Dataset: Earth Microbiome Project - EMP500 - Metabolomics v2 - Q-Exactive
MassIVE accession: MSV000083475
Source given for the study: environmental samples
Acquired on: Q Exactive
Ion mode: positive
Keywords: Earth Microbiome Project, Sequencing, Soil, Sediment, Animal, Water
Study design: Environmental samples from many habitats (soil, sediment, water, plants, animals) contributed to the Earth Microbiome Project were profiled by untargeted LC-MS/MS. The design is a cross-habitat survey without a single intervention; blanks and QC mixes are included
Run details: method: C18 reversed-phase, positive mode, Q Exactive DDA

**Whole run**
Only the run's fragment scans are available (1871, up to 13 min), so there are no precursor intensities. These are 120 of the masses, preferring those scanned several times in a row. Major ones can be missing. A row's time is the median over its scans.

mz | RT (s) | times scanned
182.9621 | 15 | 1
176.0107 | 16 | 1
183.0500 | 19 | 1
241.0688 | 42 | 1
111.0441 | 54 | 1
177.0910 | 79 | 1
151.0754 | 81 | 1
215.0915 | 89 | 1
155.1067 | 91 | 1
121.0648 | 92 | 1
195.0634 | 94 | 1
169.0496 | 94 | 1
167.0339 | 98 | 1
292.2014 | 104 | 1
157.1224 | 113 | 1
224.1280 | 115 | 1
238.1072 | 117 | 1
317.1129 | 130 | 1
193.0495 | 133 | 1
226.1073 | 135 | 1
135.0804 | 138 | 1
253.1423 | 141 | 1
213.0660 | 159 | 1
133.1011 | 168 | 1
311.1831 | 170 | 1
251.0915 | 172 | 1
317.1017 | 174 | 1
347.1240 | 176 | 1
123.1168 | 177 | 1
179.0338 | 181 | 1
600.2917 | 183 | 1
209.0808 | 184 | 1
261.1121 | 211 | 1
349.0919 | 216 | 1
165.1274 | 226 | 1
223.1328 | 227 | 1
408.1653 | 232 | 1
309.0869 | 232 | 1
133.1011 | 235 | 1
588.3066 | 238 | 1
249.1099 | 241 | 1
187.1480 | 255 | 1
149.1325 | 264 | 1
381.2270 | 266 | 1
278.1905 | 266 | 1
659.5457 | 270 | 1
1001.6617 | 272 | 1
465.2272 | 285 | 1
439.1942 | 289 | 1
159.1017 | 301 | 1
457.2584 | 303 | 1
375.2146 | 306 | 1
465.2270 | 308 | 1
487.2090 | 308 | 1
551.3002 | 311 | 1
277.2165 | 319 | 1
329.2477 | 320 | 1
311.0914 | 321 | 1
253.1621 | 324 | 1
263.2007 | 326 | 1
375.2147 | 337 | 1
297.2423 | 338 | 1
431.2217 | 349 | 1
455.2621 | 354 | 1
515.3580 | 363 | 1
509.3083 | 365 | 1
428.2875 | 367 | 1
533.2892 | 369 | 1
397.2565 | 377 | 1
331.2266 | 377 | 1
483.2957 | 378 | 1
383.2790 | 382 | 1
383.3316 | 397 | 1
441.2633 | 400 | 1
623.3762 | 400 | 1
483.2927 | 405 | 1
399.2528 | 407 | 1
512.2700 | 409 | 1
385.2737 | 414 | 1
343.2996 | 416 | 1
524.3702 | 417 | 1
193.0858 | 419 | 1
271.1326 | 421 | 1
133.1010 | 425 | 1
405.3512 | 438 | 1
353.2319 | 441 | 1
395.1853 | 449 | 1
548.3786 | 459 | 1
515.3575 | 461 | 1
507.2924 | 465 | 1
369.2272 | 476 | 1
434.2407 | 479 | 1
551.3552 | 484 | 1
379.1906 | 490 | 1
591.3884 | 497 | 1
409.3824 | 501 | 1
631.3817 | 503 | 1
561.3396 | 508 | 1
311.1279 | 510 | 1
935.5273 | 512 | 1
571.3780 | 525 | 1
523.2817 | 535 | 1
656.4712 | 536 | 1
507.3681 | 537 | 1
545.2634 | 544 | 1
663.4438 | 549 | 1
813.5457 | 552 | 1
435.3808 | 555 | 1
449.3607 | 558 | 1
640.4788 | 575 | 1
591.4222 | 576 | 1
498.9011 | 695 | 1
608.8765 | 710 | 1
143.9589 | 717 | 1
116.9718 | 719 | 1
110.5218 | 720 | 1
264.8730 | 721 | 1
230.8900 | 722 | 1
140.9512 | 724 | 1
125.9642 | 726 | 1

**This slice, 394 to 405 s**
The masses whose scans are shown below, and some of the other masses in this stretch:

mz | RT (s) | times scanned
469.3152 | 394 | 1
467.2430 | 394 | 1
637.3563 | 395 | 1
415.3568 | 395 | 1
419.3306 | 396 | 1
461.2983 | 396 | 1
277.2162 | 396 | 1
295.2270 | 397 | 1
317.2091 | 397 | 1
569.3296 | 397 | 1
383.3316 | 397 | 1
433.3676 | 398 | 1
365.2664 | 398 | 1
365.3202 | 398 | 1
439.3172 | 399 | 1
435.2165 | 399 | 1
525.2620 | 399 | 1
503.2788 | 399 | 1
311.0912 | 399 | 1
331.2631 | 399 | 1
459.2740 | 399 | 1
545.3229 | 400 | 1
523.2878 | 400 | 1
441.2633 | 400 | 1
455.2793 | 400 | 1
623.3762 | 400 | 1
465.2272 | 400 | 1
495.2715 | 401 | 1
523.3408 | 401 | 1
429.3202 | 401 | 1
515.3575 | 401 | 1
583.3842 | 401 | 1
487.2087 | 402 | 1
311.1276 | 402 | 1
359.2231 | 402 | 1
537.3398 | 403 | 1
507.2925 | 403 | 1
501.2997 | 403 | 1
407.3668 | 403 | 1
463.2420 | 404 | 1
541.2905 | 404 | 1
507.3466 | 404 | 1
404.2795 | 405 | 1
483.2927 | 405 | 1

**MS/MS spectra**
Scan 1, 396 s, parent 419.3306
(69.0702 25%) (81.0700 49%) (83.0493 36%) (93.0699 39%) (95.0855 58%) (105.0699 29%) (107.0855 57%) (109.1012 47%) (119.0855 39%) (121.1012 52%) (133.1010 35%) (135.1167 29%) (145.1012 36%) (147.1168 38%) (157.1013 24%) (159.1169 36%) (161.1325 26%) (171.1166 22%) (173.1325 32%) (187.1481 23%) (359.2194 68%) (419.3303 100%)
Tentative composition C30H43O+. (p = 0.76).
Annotated peaks:
  m/z 419.3303 C30H43O+ precursor
  m/z 187.1481 C14H19+
  m/z 173.1325 C13H17+
  m/z 171.1166 C13H15+
  m/z 161.1325 C12H17+
  m/z 159.1169 C12H15+
  m/z 157.1013 C12H13+
  m/z 147.1168 C11H15+
  m/z 145.1012 C11H13+
  m/z 135.1167 C10H15+
  m/z 133.1010 C10H13+
  m/z 119.0855 C9H11+
  m/z 109.1012 C8H13+
  m/z 107.0855 C8H11+
  m/z 105.0699 C8H9+
  m/z 95.0855 C7H11+
  m/z 93.0699 C7H9+
  m/z 83.0493 C5H7O+
  m/z 81.0700 C6H9+
  m/z 69.0702 C5H9+

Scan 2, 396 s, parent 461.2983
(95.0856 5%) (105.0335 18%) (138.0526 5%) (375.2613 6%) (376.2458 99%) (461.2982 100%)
Tentative composition C24H42N2NaO5+. (p = 0.55).
Annotated peaks:
  m/z 461.2982 C24H42N2NaO5+ precursor
  m/z 376.2458 C20H35NNaO4+
  m/z 375.2613 C20H36N2NaO3+
  m/z 138.0526 C5H9NNaO2+
  m/z 105.0335 C7H5O+
  m/z 95.0856 C7H11+

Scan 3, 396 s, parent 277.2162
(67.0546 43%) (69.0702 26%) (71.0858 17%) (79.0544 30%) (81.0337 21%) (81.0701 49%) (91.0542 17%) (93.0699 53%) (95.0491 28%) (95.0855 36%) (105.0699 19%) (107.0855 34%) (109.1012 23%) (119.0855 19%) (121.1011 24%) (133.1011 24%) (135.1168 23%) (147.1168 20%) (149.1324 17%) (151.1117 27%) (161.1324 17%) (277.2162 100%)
Composition C18H29O2+; not identified further. (p = 1.00).
Annotated peaks:
  m/z 277.2162 C18H29O2+ precursor
  m/z 161.1324 C12H17+
  m/z 151.1117 C10H15O+
  m/z 149.1324 C11H17+
  m/z 147.1168 C11H15+
  m/z 135.1168 C10H15+
  m/z 133.1011 C10H13+
  m/z 119.0855 C9H11+
  m/z 109.1012 C8H13+
  m/z 107.0855 C8H11+
  m/z 105.0699 C8H9+
  m/z 95.0855 C7H11+
  m/z 95.0491 C6H7O+
  m/z 93.0699 C7H9+
  m/z 91.0542 C7H7+
  m/z 81.0701 C6H9+
  m/z 81.0337 C5H5O+
  m/z 79.0544 C6H7+
  m/z 71.0858 C5H11+
  m/z 69.0702 C5H9+
  m/z 67.0546 C5H7+

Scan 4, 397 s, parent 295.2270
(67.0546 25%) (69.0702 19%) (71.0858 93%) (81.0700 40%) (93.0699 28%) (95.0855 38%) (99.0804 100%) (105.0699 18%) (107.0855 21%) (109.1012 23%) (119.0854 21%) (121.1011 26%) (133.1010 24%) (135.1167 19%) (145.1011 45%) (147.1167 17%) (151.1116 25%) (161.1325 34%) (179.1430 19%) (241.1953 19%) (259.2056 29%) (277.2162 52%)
Composition C18H31O3+; not identified further. (p = 1.00).
Annotated peaks:
  m/z 277.2162 C18H29O2+
  m/z 259.2056 C18H27O+
  m/z 241.1953 C18H25+
  m/z 179.1430 C12H19O+
  m/z 161.1325 C12H17+
  m/z 151.1116 C10H15O+
  m/z 147.1167 C11H15+
  m/z 145.1011 C11H13+
  m/z 135.1167 C10H15+
  m/z 133.1010 C10H13+
  m/z 119.0854 C9H11+
  m/z 109.1012 C8H13+
  m/z 107.0855 C8H11+
  m/z 105.0699 C8H9+
  m/z 99.0804 C6H11O+
  m/z 95.0855 C7H11+
  m/z 93.0699 C7H9+
  m/z 81.0700 C6H9+
  m/z 71.0858 C5H11+
  m/z 69.0702 C5H9+
  m/z 67.0546 C5H7+

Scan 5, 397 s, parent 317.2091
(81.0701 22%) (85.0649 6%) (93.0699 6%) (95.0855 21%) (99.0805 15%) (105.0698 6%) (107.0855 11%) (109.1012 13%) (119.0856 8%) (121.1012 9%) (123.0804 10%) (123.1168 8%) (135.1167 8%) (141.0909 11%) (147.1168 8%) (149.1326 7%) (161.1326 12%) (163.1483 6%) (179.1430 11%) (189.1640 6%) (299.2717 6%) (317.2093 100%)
Composition C18H30NaO3+; not identified further. This ion alone may not settle the call. (p = 0.92).
Annotated peaks:
  m/z 317.2093 C18H30NaO3+ precursor
  m/z 189.1640 C14H21+
  m/z 179.1430 C12H19O+
  m/z 163.1483 C12H19+
  m/z 161.1326 C12H17+
  m/z 149.1326 C11H17+
  m/z 147.1168 C11H15+
  m/z 141.0909 C8H13O2+
  m/z 135.1167 C10H15+
  m/z 123.1168 C9H15+
  m/z 123.0804 C8H11O+
  m/z 119.0856 C9H11+
  m/z 109.1012 C8H13+
  m/z 107.0855 C8H11+
  m/z 105.0698 C8H9+
  m/z 99.0805 C6H11O+
  m/z 95.0855 C7H11+
  m/z 93.0699 C7H9+
  m/z 85.0649 C5H9O+
  m/z 81.0701 C6H9+

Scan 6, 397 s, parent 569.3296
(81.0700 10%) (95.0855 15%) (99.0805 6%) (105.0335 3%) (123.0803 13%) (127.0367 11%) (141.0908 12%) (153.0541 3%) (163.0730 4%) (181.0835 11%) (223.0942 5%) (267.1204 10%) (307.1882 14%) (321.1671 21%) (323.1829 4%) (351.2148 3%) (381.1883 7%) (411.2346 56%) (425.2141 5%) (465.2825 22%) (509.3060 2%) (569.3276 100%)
Tentative composition C28H50NaO10+. This spectrum alone may not be enough to confirm it. (p = 0.65).
Annotated peaks:
  m/z 569.3276 C28H50NaO10+ precursor
  m/z 465.2825 C24H42NaO7+
  m/z 425.2141 C20H34NaO8+
  m/z 411.2346 C20H36NaO7+
  m/z 381.1883 C18H30NaO7+
  m/z 351.2148 C18H32NaO5+
  m/z 323.1829 C16H28NaO5+
  m/z 321.1671 C16H26NaO5+
  m/z 307.1882 C16H28NaO4+
  m/z 267.1204 C12H20NaO5+
  m/z 223.0942 C10H16NaO4+
  m/z 181.0835 C8H14NaO3+
  m/z 163.0730 C8H12NaO2+
  m/z 153.0541 C8H9O3+
  m/z 141.0908 C8H13O2+
  m/z 127.0367 C4H8NaO3+
  m/z 123.0803 C8H11O+
  m/z 105.0335 C7H5O+
  m/z 99.0805 C6H11O+
  m/z 95.0855 C7H11+
  m/z 81.0700 C6H9+

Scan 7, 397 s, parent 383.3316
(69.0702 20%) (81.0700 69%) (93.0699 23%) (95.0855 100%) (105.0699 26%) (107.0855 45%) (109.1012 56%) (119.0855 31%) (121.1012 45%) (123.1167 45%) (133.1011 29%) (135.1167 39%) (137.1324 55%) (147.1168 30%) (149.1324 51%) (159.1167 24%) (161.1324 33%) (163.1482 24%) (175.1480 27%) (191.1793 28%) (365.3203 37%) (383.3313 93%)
Composition C27H43O+; not identified further. (p = 1.00).
Annotated peaks:
  m/z 383.3313 C27H43O+ precursor
  m/z 365.3203 C27H41+
  m/z 191.1793 C14H23+
  m/z 175.1480 C13H19+
  m/z 163.1482 C12H19+
  m/z 161.1324 C12H17+
  m/z 159.1167 C12H15+
  m/z 149.1324 C11H17+
  m/z 147.1168 C11H15+
  m/z 137.1324 C10H17+
  m/z 135.1167 C10H15+
  m/z 133.1011 C10H13+
  m/z 123.1167 C9H15+
  m/z 119.0855 C9H11+
  m/z 109.1012 C8H13+
  m/z 107.0855 C8H11+
  m/z 105.0699 C8H9+
  m/z 95.0855 C7H11+
  m/z 93.0699 C7H9+
  m/z 81.0700 C6H9+
  m/z 69.0702 C5H9+

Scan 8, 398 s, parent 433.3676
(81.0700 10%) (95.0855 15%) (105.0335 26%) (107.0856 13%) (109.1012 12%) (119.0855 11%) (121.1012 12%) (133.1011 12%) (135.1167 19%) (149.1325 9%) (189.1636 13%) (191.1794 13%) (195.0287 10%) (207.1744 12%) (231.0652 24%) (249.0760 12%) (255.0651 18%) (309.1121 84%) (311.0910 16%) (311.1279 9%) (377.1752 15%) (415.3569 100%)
Composition C28H49O3+; not identified further. (p = 0.92).
Annotated peaks:
  m/z 415.3569 C28H47O2+
  m/z 207.1744 C14H23O+
  m/z 191.1794 C14H23+
  m/z 189.1636 C14H21+
  m/z 149.1325 C11H17+
  m/z 135.1167 C10H15+
  m/z 133.1011 C10H13+
  m/z 119.0855 C9H11+
  m/z 109.1012 C8H13+
  m/z 107.0856 C8H11+
  m/z 105.0335 C7H5O+
  m/z 95.0855 C7H11+
  m/z 81.0700 C6H9+
Chance of each structure for C28H48O3 [M+H]+:
  15% C=C(C)C(C)CCC(C)C1CCC2C3CC(O)C4(O)CC(O)CCC4(C)C3CCC12C
  9% CC(CCC(C)(O)CCO)C1CCC2C3CC=C4CC(C)(O)CCC4(C)C3CCC12C
  76% other

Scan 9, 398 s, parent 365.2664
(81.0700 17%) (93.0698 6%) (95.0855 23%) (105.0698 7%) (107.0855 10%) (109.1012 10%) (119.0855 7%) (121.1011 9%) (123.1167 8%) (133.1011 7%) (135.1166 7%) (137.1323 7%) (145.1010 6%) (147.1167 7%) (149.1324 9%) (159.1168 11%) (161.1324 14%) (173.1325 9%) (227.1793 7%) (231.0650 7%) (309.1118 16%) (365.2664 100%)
Likely the lipid MG 17:1 (C20H38O4, [M+Na]+). This ion alone may not settle the call. (p = 0.78).
Annotated peaks:
  m/z 365.2664 C20H38NaO4+ precursor
  m/z 227.1793 C17H23+
  m/z 173.1325 C13H17+
  m/z 161.1324 C12H17+
  m/z 159.1168 C12H15+
  m/z 149.1324 C11H17+
  m/z 147.1167 C11H15+
  m/z 145.1010 C11H13+
  m/z 137.1323 C10H17+
  m/z 135.1166 C10H15+
  m/z 133.1011 C10H13+
  m/z 123.1167 C9H15+
  m/z 119.0855 C9H11+
  m/z 109.1012 C8H13+
  m/z 107.0855 C8H11+
  m/z 105.0698 C8H9+
  m/z 95.0855 C7H11+
  m/z 93.0698 C7H9+
  m/z 81.0700 C6H9+

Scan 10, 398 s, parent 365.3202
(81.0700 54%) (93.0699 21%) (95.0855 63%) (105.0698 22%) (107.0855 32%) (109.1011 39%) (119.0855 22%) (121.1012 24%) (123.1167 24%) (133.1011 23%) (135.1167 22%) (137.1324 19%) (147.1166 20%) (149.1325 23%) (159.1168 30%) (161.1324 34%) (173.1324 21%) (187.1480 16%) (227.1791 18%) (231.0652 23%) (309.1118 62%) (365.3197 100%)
Likely formula C27H44O2 ([M+H-2H2O]+, ion C27H41+). (p = 0.74).
Annotated peaks:
  m/z 365.3197 C27H41+ precursor
  m/z 227.1791 C17H23+
  m/z 187.1480 C14H19+
  m/z 173.1324 C13H17+
  m/z 161.1324 C12H17+
  m/z 159.1168 C12H15+
  m/z 149.1325 C11H17+
  m/z 147.1166 C11H15+
  m/z 137.1324 C10H17+
  m/z 135.1167 C10H15+
  m/z 133.1011 C10H13+
  m/z 123.1167 C9H15+
  m/z 119.0855 C9H11+
  m/z 109.1011 C8H13+
  m/z 107.0855 C8H11+
  m/z 105.0698 C8H9+
  m/z 95.0855 C7H11+
  m/z 93.0699 C7H9+
  m/z 81.0700 C6H9+

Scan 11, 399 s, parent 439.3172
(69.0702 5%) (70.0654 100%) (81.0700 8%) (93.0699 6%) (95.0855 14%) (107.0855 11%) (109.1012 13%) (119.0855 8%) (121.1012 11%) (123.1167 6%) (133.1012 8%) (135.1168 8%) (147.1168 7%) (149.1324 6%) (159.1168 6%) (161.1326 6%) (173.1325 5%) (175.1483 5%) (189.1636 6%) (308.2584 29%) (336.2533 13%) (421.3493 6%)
Tentative composition C24H43N2O5+. This ion alone may not settle the call. (p = 0.64).
Annotated peaks:
  m/z 336.2533 C20H34NO3+
  m/z 308.2584 C19H34NO2+
  m/z 189.1636 C14H21+
  m/z 175.1483 C13H19+
  m/z 173.1325 C13H17+
  m/z 161.1326 C12H17+
  m/z 159.1168 C12H15+
  m/z 149.1324 C11H17+
  m/z 147.1168 C11H15+
  m/z 135.1168 C10H15+
  m/z 133.1012 C10H13+
  m/z 123.1167 C9H15+
  m/z 119.0855 C9H11+
  m/z 109.1012 C8H13+
  m/z 107.0855 C8H11+
  m/z 95.0855 C7H11+
  m/z 93.0699 C7H9+
  m/z 81.0700 C6H9+
  m/z 70.0654 C4H8N+
  m/z 69.0702 C5H9+

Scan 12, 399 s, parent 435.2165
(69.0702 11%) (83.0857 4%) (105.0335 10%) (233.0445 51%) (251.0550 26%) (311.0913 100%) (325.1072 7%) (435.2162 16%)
Tentative composition C27H31O5+. (p = 0.76).
Annotated peaks:
  m/z 435.2162 C27H31O5+ precursor
  m/z 325.1072 C19H17O5+
  m/z 311.0913 C18H15O5+
  m/z 233.0445 C12H9O5+
  m/z 105.0335 C7H5O+
  m/z 83.0857 C6H11+
  m/z 69.0702 C5H9+

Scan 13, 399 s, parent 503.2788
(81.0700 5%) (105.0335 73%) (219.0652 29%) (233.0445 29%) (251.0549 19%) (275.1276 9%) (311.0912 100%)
Ranked ion formulas (unconfirmed): C32H39O5+, score 0.79. If C32H39O5+: peaks explained: 311.0912 C18H15O5+, 275.1276 C16H19O4+, 233.0445 C12H9O5+, 219.0652 C12H11O4+, 105.0335 C7H5O+, 81.0700 C6H9+. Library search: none.

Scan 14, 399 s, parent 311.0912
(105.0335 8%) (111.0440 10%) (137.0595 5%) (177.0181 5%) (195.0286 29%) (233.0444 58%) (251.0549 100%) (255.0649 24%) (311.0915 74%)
Likely formula C18H14O5 ([M+H]+, ion C18H15O5+). (p = 0.81).
Annotated peaks:
  m/z 311.0915 C18H15O5+ precursor
  m/z 255.0649 C15H11O4+
  m/z 233.0444 C12H9O5+
  m/z 195.0286 C9H7O5+
  m/z 177.0181 C9H5O4+
  m/z 137.0595 C8H9O2+
  m/z 111.0440 C6H7O2+
  m/z 105.0335 C7H5O+

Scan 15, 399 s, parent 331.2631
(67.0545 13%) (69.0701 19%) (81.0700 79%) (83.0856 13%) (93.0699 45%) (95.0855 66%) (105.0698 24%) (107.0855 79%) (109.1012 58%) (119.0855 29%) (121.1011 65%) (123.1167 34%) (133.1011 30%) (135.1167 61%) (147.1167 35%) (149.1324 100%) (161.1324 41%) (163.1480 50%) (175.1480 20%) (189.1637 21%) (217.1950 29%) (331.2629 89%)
Tentatively the lipid FA 22:4;O (C22H36O3, [M+H-H2O]+). (p = 0.82).
Annotated peaks:
  m/z 331.2629 C22H35O2+ precursor
  m/z 217.1950 C16H25+
  m/z 189.1637 C14H21+
  m/z 175.1480 C13H19+
  m/z 163.1480 C12H19+
  m/z 161.1324 C12H17+
  m/z 149.1324 C11H17+
  m/z 147.1167 C11H15+
  m/z 135.1167 C10H15+
  m/z 133.1011 C10H13+
  m/z 123.1167 C9H15+
  m/z 119.0855 C9H11+
  m/z 109.1012 C8H13+
  m/z 107.0855 C8H11+
  m/z 105.0698 C8H9+
  m/z 95.0855 C7H11+
  m/z 93.0699 C7H9+
  m/z 83.0856 C6H11+
  m/z 81.0700 C6H9+
  m/z 69.0701 C5H9+
  m/z 67.0545 C5H7+

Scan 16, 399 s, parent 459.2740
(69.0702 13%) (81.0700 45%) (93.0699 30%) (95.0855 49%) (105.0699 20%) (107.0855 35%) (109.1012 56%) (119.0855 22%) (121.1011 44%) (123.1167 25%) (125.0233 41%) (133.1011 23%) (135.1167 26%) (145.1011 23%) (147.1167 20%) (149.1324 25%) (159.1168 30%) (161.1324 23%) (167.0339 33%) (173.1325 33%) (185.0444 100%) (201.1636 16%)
Composition C27H39O6+; not identified further. This scan alone may not settle the call. (p = 0.95).
Annotated peaks:
  m/z 201.1636 C15H21+
  m/z 185.0444 C8H9O5+
  m/z 173.1325 C13H17+
  m/z 167.0339 C8H7O4+
  m/z 161.1324 C12H17+
  m/z 159.1168 C12H15+
  m/z 149.1324 C11H17+
  m/z 147.1167 C11H15+
  m/z 145.1011 C11H13+
  m/z 135.1167 C10H15+
  m/z 133.1011 C10H13+
  m/z 125.0233 C6H5O3+
  m/z 123.1167 C9H15+
  m/z 119.0855 C9H11+
  m/z 109.1012 C8H13+
  m/z 107.0855 C8H11+
  m/z 105.0699 C8H9+
  m/z 95.0855 C7H11+
  m/z 93.0699 C7H9+
  m/z 81.0700 C6H9+
  m/z 69.0702 C5H9+

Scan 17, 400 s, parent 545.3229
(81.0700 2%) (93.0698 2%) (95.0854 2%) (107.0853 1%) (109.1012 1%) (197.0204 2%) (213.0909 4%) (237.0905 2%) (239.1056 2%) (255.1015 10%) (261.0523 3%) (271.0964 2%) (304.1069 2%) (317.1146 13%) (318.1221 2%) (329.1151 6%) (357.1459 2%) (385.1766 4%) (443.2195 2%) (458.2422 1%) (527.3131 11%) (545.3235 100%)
Losses from the precursor: H2O to 527.3131. Ranked ion formulas (unconfirmed): C28H50O8P+, score 0.67; C33H46NaO5+, score 0.20. If right, neutral C28H49O8P, [M+H]+. If C28H50O8P+: fragments: 527.3131 C28H48O7P+, 443.2195 C22H36O7P+, 385.1766 C19H30O6P+, 357.1459 C17H26O6P+, 329.1151 C15H22O6P+, 317.1146 C14H22O6P+, 271.0964 C16H15O4+, 261.0523 C10H14O6P+, 255.1015 C16H15O3+, 237.0905 C16H13O2+, 213.0909 C14H13O2+, 197.0204 C5H10O6P+, 109.1012 C8H13+, 107.0853 C8H11+, 95.0854 C7H11+, 93.0698 C7H9+, 81.0700 C6H9+. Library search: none.

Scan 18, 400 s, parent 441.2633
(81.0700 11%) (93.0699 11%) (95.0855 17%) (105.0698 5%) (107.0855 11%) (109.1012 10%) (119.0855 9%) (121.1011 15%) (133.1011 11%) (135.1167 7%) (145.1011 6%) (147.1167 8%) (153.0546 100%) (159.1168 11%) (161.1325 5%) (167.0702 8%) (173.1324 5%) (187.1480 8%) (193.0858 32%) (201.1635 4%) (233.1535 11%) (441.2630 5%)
Composition C27H37O5+; not identified further. (p = 0.99).
Annotated peaks:
  m/z 441.2630 C27H37O5+ precursor
  m/z 233.1535 C15H21O2+
  m/z 201.1635 C15H21+
  m/z 193.0858 C11H13O3+
  m/z 187.1480 C14H19+
  m/z 173.1324 C13H17+
  m/z 167.0702 C9H11O3+
  m/z 161.1325 C12H17+
  m/z 159.1168 C12H15+
  m/z 153.0546 C8H9O3+
  m/z 147.1167 C11H15+
  m/z 145.1011 C11H13+
  m/z 135.1167 C10H15+
  m/z 133.1011 C10H13+
  m/z 119.0855 C9H11+
  m/z 109.1012 C8H13+
  m/z 107.0855 C8H11+
  m/z 105.0698 C8H9+
  m/z 95.0855 C7H11+
  m/z 93.0699 C7H9+
  m/z 81.0700 C6H9+

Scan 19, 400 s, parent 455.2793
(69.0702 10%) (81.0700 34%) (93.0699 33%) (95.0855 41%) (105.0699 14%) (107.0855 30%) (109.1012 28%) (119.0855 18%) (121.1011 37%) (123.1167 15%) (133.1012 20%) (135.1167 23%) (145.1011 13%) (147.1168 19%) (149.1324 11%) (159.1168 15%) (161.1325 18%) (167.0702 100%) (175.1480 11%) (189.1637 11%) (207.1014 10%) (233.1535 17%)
Tentative composition C28H39O5+. (p = 0.69).
Annotated peaks:
  m/z 233.1535 C15H21O2+
  m/z 207.1014 C12H15O3+
  m/z 189.1637 C14H21+
  m/z 175.1480 C13H19+
  m/z 167.0702 C9H11O3+
  m/z 161.1325 C12H17+
  m/z 159.1168 C12H15+
  m/z 149.1324 C11H17+
  m/z 147.1168 C11H15+
  m/z 145.1011 C11H13+
  m/z 135.1167 C10H15+
  m/z 133.1012 C10H13+
  m/z 123.1167 C9H15+
  m/z 119.0855 C9H11+
  m/z 109.1012 C8H13+
  m/z 107.0855 C8H11+
  m/z 105.0699 C8H9+
  m/z 95.0855 C7H11+
  m/z 93.0699 C7H9+
  m/z 81.0700 C6H9+
  m/z 69.0702 C5H9+

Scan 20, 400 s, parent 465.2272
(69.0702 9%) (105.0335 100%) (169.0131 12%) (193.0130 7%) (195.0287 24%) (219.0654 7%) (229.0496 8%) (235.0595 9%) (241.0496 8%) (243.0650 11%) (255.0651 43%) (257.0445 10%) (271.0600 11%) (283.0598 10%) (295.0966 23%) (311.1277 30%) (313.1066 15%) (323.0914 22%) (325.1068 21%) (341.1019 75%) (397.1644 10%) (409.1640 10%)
Composition C28H33O6+; not identified further. (p = 0.93).
Annotated peaks:
  m/z 409.1640 C24H25O6+
  m/z 397.1644 C23H25O6+
  m/z 341.1019 C19H17O6+
  m/z 325.1068 C19H17O5+
  m/z 323.0914 C19H15O5+
  m/z 313.1066 C18H17O5+
  m/z 311.1277 C19H19O4+
  m/z 295.0966 C18H15O4+
  m/z 283.0598 C16H11O5+
  m/z 271.0600 C15H11O5+
  m/z 257.0445 C14H9O5+
  m/z 255.0651 C15H11O4+
  m/z 243.0650 C14H11O4+
  m/z 241.0496 C14H9O4+
  m/z 235.0595 C12H11O5+
  m/z 229.0496 C13H9O4+
  m/z 219.0654 C12H11O4+
  m/z 195.0287 C9H7O5+
  m/z 193.0130 C9H5O5+
  m/z 169.0131 C7H5O5+
  m/z 105.0335 C7H5O+
  m/z 69.0702 C5H9+

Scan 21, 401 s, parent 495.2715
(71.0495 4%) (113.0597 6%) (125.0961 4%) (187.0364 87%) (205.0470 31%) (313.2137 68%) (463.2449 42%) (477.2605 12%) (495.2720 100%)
Likely formula C28H40O6 ([M+Na]+, ion C28H40NaO6+). (p = 0.94).
Annotated peaks:
  m/z 495.2720 C28H40NaO6+ precursor
  m/z 477.2605 C28H38NaO5+
  m/z 463.2449 C27H36NaO5+
  m/z 313.2137 C19H30NaO2+
  m/z 205.0470 C9H10NaO4+
  m/z 187.0364 C9H8NaO3+
  m/z 125.0961 C8H13O+
  m/z 113.0597 C6H9O2+
  m/z 71.0495 C4H7O+

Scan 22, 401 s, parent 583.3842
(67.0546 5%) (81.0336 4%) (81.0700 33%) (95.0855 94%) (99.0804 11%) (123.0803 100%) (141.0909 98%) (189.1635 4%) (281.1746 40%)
Composition C32H55O9+; not identified further. (p = 0.98).
Annotated peaks:
  m/z 281.1746 C16H25O4+
  m/z 189.1635 C14H21+
  m/z 141.0909 C8H13O2+
  m/z 123.0803 C8H11O+
  m/z 99.0804 C6H11O+
  m/z 95.0855 C7H11+
  m/z 81.0700 C6H9+
  m/z 81.0336 C5H5O+
  m/z 67.0546 C5H7+

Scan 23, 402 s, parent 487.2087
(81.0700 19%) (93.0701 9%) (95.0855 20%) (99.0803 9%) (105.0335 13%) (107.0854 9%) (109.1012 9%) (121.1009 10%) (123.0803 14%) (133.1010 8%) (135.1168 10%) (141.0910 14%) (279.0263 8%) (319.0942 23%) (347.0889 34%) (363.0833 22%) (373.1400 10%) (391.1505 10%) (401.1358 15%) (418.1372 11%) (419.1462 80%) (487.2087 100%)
Likely formula C28H32O6 ([M+Na]+, ion C28H32NaO6+). (p = 0.94).
Annotated peaks:
  m/z 487.2087 C28H32NaO6+ precursor
  m/z 419.1462 C23H24NaO6+
  m/z 401.1358 C23H22NaO5+
  m/z 391.1505 C22H24NaO5+
  m/z 373.1400 C22H22NaO4+
  m/z 363.0833 C19H16NaO6+
  m/z 347.0889 C19H16NaO5+
  m/z 319.0942 C18H16NaO4+
  m/z 279.0263 C14H8NaO5+
  m/z 141.0910 C8H13O2+
  m/z 135.1168 C10H15+
  m/z 133.1010 C10H13+
  m/z 123.0803 C8H11O+
  m/z 109.1012 C8H13+
  m/z 107.0854 C8H11+
  m/z 105.0335 C7H5O+
  m/z 99.0803 C6H11O+
  m/z 95.0855 C7H11+
  m/z 93.0701 C7H9+
  m/z 81.0700 C6H9+

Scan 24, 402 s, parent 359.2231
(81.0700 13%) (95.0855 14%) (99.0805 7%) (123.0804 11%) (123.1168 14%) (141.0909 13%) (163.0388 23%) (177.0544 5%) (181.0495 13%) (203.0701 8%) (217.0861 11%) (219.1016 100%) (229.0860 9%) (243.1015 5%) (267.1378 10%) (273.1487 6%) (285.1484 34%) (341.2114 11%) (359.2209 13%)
Composition C22H31O4+; not identified further. (p = 1.00).
Annotated peaks:
  m/z 359.2209 C22H31O4+ precursor
  m/z 341.2114 C22H29O3+
  m/z 285.1484 C18H21O3+
  m/z 273.1487 C17H21O3+
  m/z 243.1015 C15H15O3+
  m/z 229.0860 C14H13O3+
  m/z 219.1016 C13H15O3+
  m/z 217.0861 C13H13O3+
  m/z 203.0701 C12H11O3+
  m/z 181.0495 C9H9O4+
  m/z 177.0544 C10H9O3+
  m/z 163.0388 C9H7O3+
  m/z 141.0909 C8H13O2+
  m/z 123.1168 C9H15+
  m/z 123.0804 C8H11O+
  m/z 99.0805 C6H11O+
  m/z 95.0855 C7H11+
  m/z 81.0700 C6H9+

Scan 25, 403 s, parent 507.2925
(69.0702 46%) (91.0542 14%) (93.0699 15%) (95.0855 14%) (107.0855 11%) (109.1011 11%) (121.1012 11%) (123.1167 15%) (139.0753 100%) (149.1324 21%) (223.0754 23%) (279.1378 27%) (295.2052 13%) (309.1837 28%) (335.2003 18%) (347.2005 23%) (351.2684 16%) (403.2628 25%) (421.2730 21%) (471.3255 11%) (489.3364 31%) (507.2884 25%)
Low-mass fragments fit 149.1324 C11H17+, 123.1167 C9H15+, 109.1011 C8H13+, 107.0855 C8H11+, 95.0855 C7H11+, 93.0699 C7H9+, 91.0542 C7H7+, 69.0702 C5H9+. No confident formula. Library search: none.

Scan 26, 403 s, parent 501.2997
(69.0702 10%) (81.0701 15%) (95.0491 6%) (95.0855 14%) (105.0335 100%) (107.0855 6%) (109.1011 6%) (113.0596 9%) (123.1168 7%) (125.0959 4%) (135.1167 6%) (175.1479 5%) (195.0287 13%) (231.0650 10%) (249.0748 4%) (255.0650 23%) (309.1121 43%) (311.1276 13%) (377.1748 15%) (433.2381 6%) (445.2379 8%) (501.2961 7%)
Composition C33H41O4+; not identified further. (p = 0.98).
Annotated peaks:
  m/z 501.2961 C33H41O4+ precursor
  m/z 445.2379 C29H33O4+
  m/z 433.2381 C28H33O4+
  m/z 377.1748 C24H25O4+
  m/z 311.1276 C19H19O4+
  m/z 309.1121 C19H17O4+
  m/z 255.0650 C15H11O4+
  m/z 231.0650 C13H11O4+
  m/z 175.1479 C13H19+
  m/z 135.1167 C10H15+
  m/z 125.0959 C8H13O+
  m/z 123.1168 C9H15+
  m/z 113.0596 C6H9O2+
  m/z 109.1011 C8H13+
  m/z 107.0855 C8H11+
  m/z 105.0335 C7H5O+
  m/z 95.0855 C7H11+
  m/z 95.0491 C6H7O+
  m/z 81.0701 C6H9+
  m/z 69.0702 C5H9+

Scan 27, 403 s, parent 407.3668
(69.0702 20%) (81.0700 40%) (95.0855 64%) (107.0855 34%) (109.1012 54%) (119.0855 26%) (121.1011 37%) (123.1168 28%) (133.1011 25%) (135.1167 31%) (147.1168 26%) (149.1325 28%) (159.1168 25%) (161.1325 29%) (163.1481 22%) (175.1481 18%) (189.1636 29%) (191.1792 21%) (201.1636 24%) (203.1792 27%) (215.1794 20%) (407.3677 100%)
Composition C30H47+; not identified further. (p = 0.97).
Annotated peaks:
  m/z 407.3677 C30H47+ precursor
  m/z 215.1794 C16H23+
  m/z 203.1792 C15H23+
  m/z 201.1636 C15H21+
  m/z 191.1792 C14H23+
  m/z 189.1636 C14H21+
  m/z 175.1481 C13H19+
  m/z 163.1481 C12H19+
  m/z 161.1325 C12H17+
  m/z 159.1168 C12H15+
  m/z 149.1325 C11H17+
  m/z 147.1168 C11H15+
  m/z 135.1167 C10H15+
  m/z 133.1011 C10H13+
  m/z 123.1168 C9H15+
  m/z 119.0855 C9H11+
  m/z 109.1012 C8H13+
  m/z 107.0855 C8H11+
  m/z 95.0855 C7H11+
  m/z 81.0700 C6H9+
  m/z 69.0702 C5H9+

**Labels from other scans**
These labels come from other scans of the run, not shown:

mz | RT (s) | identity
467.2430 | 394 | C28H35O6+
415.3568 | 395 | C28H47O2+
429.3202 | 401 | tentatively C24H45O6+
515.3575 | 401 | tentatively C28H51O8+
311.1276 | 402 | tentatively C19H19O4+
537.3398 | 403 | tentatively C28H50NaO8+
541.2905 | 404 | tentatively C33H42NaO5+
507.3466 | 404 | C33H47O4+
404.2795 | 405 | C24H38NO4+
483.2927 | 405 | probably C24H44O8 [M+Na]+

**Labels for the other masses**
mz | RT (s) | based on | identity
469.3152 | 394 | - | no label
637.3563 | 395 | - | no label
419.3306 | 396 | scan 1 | tentatively C30H43O+
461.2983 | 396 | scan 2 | tentatively C24H42N2NaO5+
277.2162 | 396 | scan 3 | C18H29O2+
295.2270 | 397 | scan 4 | C18H31O3+
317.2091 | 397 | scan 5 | probably C18H30NaO3+
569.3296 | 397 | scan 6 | tentatively C28H50NaO10+
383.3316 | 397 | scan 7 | C27H43O+
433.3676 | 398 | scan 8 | C28H49O3+
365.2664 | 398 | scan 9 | likely MG 17:1, C20H38O4 [M+Na]+
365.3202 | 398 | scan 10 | probably C27H44O2 [M+H-2H2O]+
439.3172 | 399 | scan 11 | tentatively C24H43N2O5+
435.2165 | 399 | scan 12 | tentatively C27H31O5+
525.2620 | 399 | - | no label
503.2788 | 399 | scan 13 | no label
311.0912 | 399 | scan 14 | probably C18H14O5 [M+H]+
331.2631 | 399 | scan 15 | tentatively FA 22:4;O, C22H36O3 [M+H-H2O]+
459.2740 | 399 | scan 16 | probably C27H39O6+
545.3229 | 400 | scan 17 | no label
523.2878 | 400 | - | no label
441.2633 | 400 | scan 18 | C27H37O5+
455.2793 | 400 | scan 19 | tentatively C28H39O5+
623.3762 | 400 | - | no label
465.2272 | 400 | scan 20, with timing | probably [M+H]+ of the molecule that gives 487.2087 (C28H32O6)
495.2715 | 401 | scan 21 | probably C28H40O6 [M+Na]+
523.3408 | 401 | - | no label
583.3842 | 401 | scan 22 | C32H55O9+
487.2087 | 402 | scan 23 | probably C28H32O6 [M+Na]+
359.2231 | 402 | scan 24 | C22H31O4+
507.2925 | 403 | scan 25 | no label
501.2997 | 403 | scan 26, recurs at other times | C33H41O4+ (perhaps background, or a peak's tail)
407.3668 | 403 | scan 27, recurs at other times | C30H47+ (perhaps background, or a peak's tail)
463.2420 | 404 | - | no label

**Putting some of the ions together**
- At 402 s, 2 masses probably come from one molecule, C28H32O6: 487.2087 [M+Na]+ and 465.2272 [M+H]+.